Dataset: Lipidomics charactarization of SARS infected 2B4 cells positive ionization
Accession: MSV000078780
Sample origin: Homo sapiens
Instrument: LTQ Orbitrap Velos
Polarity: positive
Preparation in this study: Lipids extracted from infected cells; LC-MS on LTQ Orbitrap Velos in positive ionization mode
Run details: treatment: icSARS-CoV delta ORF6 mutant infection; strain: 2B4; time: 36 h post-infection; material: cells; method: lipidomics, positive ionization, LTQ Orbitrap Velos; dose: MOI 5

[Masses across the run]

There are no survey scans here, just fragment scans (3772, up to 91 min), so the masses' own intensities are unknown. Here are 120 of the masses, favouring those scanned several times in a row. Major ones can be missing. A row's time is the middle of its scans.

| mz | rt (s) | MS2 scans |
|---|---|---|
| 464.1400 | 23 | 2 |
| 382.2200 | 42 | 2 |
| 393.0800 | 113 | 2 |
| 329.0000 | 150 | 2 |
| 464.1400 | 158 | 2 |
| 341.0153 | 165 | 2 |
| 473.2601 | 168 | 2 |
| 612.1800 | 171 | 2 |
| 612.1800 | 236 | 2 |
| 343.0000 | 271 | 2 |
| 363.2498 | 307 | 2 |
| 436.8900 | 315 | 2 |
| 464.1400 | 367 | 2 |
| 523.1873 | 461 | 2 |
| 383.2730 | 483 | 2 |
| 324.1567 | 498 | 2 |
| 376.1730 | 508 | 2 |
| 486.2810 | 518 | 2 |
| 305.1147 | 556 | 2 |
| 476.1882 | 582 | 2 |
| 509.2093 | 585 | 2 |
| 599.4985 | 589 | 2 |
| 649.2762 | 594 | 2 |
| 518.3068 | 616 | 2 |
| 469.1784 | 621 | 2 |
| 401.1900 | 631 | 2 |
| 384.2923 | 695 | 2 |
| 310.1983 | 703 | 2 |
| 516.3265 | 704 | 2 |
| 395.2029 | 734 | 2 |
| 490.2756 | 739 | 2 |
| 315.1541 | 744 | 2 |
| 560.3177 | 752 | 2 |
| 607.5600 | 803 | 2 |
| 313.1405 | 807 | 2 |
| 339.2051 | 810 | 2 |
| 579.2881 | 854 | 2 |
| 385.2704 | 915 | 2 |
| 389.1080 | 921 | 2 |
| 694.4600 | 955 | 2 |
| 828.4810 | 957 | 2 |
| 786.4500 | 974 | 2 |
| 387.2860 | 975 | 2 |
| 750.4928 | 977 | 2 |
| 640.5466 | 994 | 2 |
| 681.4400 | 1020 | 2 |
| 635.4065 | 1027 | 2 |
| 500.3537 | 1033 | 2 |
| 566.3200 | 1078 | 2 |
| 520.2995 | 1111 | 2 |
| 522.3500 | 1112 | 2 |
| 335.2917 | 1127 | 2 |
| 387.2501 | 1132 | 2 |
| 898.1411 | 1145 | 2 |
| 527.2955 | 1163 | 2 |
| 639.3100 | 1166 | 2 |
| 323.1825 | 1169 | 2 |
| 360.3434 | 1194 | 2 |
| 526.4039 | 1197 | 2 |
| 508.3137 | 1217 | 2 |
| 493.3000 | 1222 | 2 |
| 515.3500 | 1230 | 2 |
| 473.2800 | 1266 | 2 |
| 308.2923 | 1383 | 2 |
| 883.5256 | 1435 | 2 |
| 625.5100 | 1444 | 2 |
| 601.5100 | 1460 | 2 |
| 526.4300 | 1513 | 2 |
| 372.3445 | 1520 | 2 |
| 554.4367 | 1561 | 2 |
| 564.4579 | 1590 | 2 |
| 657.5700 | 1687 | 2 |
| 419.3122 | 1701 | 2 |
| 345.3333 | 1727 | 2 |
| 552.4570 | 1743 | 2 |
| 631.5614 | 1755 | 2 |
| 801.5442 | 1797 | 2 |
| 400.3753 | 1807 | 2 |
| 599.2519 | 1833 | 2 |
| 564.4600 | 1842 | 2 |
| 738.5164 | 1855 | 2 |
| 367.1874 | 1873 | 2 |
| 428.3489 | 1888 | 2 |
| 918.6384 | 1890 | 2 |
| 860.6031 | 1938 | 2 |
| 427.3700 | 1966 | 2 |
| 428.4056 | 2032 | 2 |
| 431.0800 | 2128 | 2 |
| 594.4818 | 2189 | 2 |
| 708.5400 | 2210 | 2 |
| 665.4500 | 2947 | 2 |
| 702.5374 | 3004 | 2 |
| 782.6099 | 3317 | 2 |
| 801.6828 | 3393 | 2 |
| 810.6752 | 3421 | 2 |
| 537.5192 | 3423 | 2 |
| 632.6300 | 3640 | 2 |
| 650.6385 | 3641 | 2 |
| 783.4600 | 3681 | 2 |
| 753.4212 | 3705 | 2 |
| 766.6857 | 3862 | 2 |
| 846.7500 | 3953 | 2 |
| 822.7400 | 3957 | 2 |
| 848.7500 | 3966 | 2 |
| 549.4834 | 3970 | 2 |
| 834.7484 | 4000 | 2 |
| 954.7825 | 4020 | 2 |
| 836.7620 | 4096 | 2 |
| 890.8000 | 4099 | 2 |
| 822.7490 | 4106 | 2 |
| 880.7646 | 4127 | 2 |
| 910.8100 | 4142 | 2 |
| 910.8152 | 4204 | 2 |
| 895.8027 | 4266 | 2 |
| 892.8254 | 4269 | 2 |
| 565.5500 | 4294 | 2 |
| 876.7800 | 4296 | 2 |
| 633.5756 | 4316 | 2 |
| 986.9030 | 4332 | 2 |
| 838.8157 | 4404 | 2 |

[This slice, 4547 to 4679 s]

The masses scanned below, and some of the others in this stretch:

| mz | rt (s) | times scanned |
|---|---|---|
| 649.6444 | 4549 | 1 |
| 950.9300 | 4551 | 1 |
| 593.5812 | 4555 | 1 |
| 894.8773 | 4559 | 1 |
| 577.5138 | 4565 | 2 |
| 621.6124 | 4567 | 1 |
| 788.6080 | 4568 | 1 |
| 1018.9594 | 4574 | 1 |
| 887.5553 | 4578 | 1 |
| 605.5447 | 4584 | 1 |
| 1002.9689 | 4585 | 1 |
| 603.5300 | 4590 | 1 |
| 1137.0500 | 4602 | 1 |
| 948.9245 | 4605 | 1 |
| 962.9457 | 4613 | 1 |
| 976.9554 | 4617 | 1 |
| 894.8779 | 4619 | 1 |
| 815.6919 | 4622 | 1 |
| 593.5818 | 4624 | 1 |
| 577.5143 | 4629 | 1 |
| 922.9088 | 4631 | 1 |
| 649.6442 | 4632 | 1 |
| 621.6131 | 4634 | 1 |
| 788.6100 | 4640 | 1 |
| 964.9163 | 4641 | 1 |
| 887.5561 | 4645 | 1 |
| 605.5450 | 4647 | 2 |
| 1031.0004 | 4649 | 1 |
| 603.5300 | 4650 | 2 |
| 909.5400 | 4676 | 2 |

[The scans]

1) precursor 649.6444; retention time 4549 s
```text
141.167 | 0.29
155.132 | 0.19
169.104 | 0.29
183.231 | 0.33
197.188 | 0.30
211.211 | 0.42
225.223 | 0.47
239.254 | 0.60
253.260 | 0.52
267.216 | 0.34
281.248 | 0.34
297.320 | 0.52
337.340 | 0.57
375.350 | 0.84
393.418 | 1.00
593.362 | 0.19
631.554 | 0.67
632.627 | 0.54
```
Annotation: Tentative composition C43H85O3+. This scan alone may not settle the call. Much of the strong signal is not assigned to this ion.

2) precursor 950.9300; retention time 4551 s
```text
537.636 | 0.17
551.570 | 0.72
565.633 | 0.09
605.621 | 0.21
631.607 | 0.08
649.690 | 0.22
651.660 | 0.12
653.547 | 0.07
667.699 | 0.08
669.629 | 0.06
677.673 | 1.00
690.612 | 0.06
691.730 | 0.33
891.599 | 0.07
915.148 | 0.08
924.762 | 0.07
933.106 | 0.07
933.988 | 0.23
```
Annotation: Tentative composition C61H122NO5+. The selected precursor is its M+2 isotope peak.

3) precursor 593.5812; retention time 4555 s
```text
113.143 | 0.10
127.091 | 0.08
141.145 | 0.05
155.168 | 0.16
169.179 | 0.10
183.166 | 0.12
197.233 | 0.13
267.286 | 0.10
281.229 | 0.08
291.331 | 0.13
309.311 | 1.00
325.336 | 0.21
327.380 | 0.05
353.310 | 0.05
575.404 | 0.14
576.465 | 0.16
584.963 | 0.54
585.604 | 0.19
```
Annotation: Tentative composition C39H77O3+. Much of the strong signal is not assigned to this ion.

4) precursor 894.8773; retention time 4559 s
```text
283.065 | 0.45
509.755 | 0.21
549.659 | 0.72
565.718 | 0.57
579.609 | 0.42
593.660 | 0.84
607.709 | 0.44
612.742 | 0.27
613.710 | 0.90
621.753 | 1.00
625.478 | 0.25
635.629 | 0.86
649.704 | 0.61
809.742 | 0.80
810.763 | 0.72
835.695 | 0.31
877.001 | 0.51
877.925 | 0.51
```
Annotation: Tentative composition C57H116NO5+. This scan alone may not settle the call.

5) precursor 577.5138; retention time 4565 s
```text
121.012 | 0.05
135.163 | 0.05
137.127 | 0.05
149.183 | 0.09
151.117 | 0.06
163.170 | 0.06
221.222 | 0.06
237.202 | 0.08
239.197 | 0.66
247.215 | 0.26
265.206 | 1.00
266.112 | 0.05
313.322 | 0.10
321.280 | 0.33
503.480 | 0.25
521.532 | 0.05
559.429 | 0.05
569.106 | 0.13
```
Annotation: Ion formula C37H69O4+; adduct and structure open. This scan alone may not settle the call.

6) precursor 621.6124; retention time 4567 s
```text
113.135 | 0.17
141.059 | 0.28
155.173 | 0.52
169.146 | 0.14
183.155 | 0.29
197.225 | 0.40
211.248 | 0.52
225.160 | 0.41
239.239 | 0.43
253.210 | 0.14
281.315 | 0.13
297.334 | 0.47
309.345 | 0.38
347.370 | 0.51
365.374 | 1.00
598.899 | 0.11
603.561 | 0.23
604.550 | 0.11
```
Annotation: Tentative composition C41H81O3+. Much of the strong signal is not assigned to this ion.

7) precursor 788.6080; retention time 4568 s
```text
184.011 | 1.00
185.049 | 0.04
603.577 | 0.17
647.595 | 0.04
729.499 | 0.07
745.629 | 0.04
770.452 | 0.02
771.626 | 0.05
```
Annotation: Tentative composition C44H87NO8P+.

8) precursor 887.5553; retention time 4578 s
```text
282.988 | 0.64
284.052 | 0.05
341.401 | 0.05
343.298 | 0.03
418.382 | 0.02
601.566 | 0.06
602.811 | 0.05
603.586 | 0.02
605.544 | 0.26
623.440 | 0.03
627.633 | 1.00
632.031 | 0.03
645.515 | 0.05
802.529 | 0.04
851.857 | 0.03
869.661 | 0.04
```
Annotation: Tentative composition C52H80NaO10+. This scan alone may not settle the call.

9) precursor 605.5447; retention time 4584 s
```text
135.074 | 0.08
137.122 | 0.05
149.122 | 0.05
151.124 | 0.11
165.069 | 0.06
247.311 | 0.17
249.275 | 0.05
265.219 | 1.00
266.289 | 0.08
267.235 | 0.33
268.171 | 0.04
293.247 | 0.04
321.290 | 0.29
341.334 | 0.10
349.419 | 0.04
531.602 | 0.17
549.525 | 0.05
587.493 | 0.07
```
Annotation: Ion formula C39H73O4+; adduct and structure open. This scan alone may not settle the call.

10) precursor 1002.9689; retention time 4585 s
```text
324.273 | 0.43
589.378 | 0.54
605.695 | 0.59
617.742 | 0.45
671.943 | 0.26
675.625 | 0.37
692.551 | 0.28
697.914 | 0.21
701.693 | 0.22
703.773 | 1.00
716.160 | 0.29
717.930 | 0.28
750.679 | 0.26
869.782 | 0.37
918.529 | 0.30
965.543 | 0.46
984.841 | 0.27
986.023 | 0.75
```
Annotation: Tentative composition C65H128NO5+. This scan alone may not settle the call.

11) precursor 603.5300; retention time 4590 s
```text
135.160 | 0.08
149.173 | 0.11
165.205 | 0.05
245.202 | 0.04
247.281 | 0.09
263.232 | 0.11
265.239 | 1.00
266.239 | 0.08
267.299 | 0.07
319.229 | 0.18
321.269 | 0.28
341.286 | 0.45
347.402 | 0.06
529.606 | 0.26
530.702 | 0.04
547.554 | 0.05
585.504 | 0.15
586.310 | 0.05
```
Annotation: Tentative composition C39H71O4+. Much of the strong signal is not assigned to this ion.

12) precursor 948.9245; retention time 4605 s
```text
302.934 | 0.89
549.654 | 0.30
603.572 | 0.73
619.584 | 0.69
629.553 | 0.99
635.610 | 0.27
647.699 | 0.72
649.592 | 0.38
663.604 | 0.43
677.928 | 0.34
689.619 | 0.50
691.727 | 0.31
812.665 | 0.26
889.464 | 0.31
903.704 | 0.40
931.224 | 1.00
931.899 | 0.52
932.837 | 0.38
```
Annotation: Tentative composition C61H122NO5+. Much of the strong signal is not assigned to this ion.

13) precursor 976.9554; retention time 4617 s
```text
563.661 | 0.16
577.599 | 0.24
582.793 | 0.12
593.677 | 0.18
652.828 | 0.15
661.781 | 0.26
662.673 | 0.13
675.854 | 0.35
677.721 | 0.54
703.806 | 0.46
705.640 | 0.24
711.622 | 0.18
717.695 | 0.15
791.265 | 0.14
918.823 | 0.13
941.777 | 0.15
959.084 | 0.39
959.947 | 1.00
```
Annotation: Tentative composition C63H126NO5+. This scan alone may not settle the call.

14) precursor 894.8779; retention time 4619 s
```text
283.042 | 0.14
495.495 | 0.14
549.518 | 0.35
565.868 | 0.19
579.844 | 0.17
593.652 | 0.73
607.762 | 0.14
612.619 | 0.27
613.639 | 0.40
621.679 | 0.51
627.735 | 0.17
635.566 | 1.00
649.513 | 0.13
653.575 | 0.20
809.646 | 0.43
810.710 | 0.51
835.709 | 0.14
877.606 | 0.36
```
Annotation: Tentative composition C57H116NO5+.

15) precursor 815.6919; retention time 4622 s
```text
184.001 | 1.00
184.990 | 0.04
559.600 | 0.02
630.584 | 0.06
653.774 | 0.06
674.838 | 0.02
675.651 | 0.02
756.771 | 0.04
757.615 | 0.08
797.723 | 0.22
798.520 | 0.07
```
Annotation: Ion formula C47H96N2O6P+; adduct and structure open. This scan alone may not settle the call.

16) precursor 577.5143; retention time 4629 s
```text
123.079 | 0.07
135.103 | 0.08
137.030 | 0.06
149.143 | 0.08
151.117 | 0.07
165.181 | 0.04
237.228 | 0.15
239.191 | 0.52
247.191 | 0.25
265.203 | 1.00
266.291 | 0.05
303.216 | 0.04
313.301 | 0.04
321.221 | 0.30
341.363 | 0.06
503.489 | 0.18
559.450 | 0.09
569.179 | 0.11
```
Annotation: Ion formula C37H69O4+; adduct and structure open. This scan alone may not settle the call.

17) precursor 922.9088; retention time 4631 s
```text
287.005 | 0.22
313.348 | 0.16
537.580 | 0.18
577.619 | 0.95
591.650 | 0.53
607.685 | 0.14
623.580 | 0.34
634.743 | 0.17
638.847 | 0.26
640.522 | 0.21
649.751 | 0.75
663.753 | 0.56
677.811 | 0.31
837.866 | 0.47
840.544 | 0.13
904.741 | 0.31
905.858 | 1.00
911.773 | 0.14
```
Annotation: Tentative composition C59H120NO5+. This scan alone may not settle the call.

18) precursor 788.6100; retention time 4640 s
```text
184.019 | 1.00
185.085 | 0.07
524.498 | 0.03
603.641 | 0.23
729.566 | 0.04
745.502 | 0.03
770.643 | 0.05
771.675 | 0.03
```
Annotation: Tentative composition C44H87NO8P+. Much of the strong signal is not assigned to this ion.

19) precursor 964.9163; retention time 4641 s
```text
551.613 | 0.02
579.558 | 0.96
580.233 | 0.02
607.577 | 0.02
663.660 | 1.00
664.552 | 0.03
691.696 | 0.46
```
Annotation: Ion formula C61H122NO6+; adduct and structure open. This scan alone may not settle the call.

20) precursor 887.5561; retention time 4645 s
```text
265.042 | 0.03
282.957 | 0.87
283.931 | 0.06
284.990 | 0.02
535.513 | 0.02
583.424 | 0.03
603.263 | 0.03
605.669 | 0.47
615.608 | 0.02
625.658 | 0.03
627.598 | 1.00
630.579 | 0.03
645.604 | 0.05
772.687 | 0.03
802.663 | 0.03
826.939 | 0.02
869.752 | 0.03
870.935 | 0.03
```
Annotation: Tentative composition C45H85NaO13P+. This scan alone may not settle the call.

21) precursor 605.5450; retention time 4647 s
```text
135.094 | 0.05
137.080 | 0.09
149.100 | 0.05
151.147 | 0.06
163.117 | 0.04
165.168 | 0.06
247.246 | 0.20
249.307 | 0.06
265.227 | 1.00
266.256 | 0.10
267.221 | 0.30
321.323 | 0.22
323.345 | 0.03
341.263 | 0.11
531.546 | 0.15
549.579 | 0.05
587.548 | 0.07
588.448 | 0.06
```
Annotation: Tentative composition C39H73O4+.

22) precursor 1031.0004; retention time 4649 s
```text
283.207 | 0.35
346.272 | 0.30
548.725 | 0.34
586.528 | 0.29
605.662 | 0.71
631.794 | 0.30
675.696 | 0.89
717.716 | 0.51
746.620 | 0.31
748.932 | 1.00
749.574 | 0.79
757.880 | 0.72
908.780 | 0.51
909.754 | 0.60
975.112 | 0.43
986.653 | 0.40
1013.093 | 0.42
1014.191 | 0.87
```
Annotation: Tentative composition C67H132NO5+. This scan alone may not settle the call.

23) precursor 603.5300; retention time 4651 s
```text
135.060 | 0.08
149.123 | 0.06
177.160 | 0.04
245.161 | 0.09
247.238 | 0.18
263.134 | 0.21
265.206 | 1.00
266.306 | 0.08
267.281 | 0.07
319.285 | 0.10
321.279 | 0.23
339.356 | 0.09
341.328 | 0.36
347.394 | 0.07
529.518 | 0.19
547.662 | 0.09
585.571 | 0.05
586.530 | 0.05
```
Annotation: Tentative composition C39H71O4+.

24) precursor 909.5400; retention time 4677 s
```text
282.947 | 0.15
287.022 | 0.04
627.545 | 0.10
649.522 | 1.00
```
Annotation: Ion C49H82O13P+, likely [M+H]+ of C49H81O13P; structure open. Class: Glycerophospholipids.
Peaks:
- m/z 282.947 C6H4O11P+
- m/z 649.522 C36H73O9+

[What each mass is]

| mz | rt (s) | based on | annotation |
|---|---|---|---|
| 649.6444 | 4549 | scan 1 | tentatively C43H85O3+ (the spectrum may be mixed) |
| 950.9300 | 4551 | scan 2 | perhaps an isotope peak of C61H122NO5+ |
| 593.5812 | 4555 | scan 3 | tentatively C39H77O3+ (the spectrum may be mixed) |
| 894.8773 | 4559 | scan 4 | tentatively C57H116NO5+ |
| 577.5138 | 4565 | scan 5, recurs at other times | probably C37H69O4+ (perhaps background, or a peak's tail) |
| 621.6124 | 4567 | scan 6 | tentatively C41H81O3+ (the spectrum may be mixed) |
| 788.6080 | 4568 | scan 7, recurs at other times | tentatively C44H87NO8P+ (perhaps background, or a peak's tail) |
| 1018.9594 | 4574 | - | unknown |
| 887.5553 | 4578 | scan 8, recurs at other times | tentatively C52H80NaO10+ (perhaps background, or a peak's tail) |
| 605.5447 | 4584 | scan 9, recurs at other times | probably C39H73O4+ (perhaps background, or a peak's tail) |
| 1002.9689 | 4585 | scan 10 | tentatively C65H128NO5+ |
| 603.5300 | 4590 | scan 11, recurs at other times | tentatively C39H71O4+ (the spectrum may be mixed) (perhaps background, or a peak's tail) |
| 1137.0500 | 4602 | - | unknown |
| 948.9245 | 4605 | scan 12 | tentatively C61H122NO5+ (the spectrum may be mixed) |
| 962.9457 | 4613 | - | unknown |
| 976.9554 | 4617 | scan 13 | tentatively C63H126NO5+ |
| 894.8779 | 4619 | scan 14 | tentatively C57H116NO5+ |
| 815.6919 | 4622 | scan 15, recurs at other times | probably C47H96N2O6P+ (perhaps background, or a peak's tail) |
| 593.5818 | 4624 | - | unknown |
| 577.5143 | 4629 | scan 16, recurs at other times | probably C37H69O4+ (perhaps background, or a peak's tail) |
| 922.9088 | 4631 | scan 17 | tentatively C59H120NO5+ |
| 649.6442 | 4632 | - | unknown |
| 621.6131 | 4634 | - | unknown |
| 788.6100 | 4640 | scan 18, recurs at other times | tentatively C44H87NO8P+ (the spectrum may be mixed) (perhaps background, or a peak's tail) |
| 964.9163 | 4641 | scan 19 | probably C61H122NO6+ |
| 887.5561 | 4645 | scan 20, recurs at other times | tentatively C45H85NaO13P+ (perhaps background, or a peak's tail) |
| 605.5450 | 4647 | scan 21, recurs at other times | tentatively C39H73O4+ (perhaps background, or a peak's tail) |
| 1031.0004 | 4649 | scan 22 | tentatively C67H132NO5+ |
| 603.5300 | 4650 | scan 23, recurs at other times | tentatively C39H71O4+ (perhaps background, or a peak's tail) |
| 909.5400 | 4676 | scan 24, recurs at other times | probably C49H81O13P [M+H]+ (perhaps background, or a peak's tail) |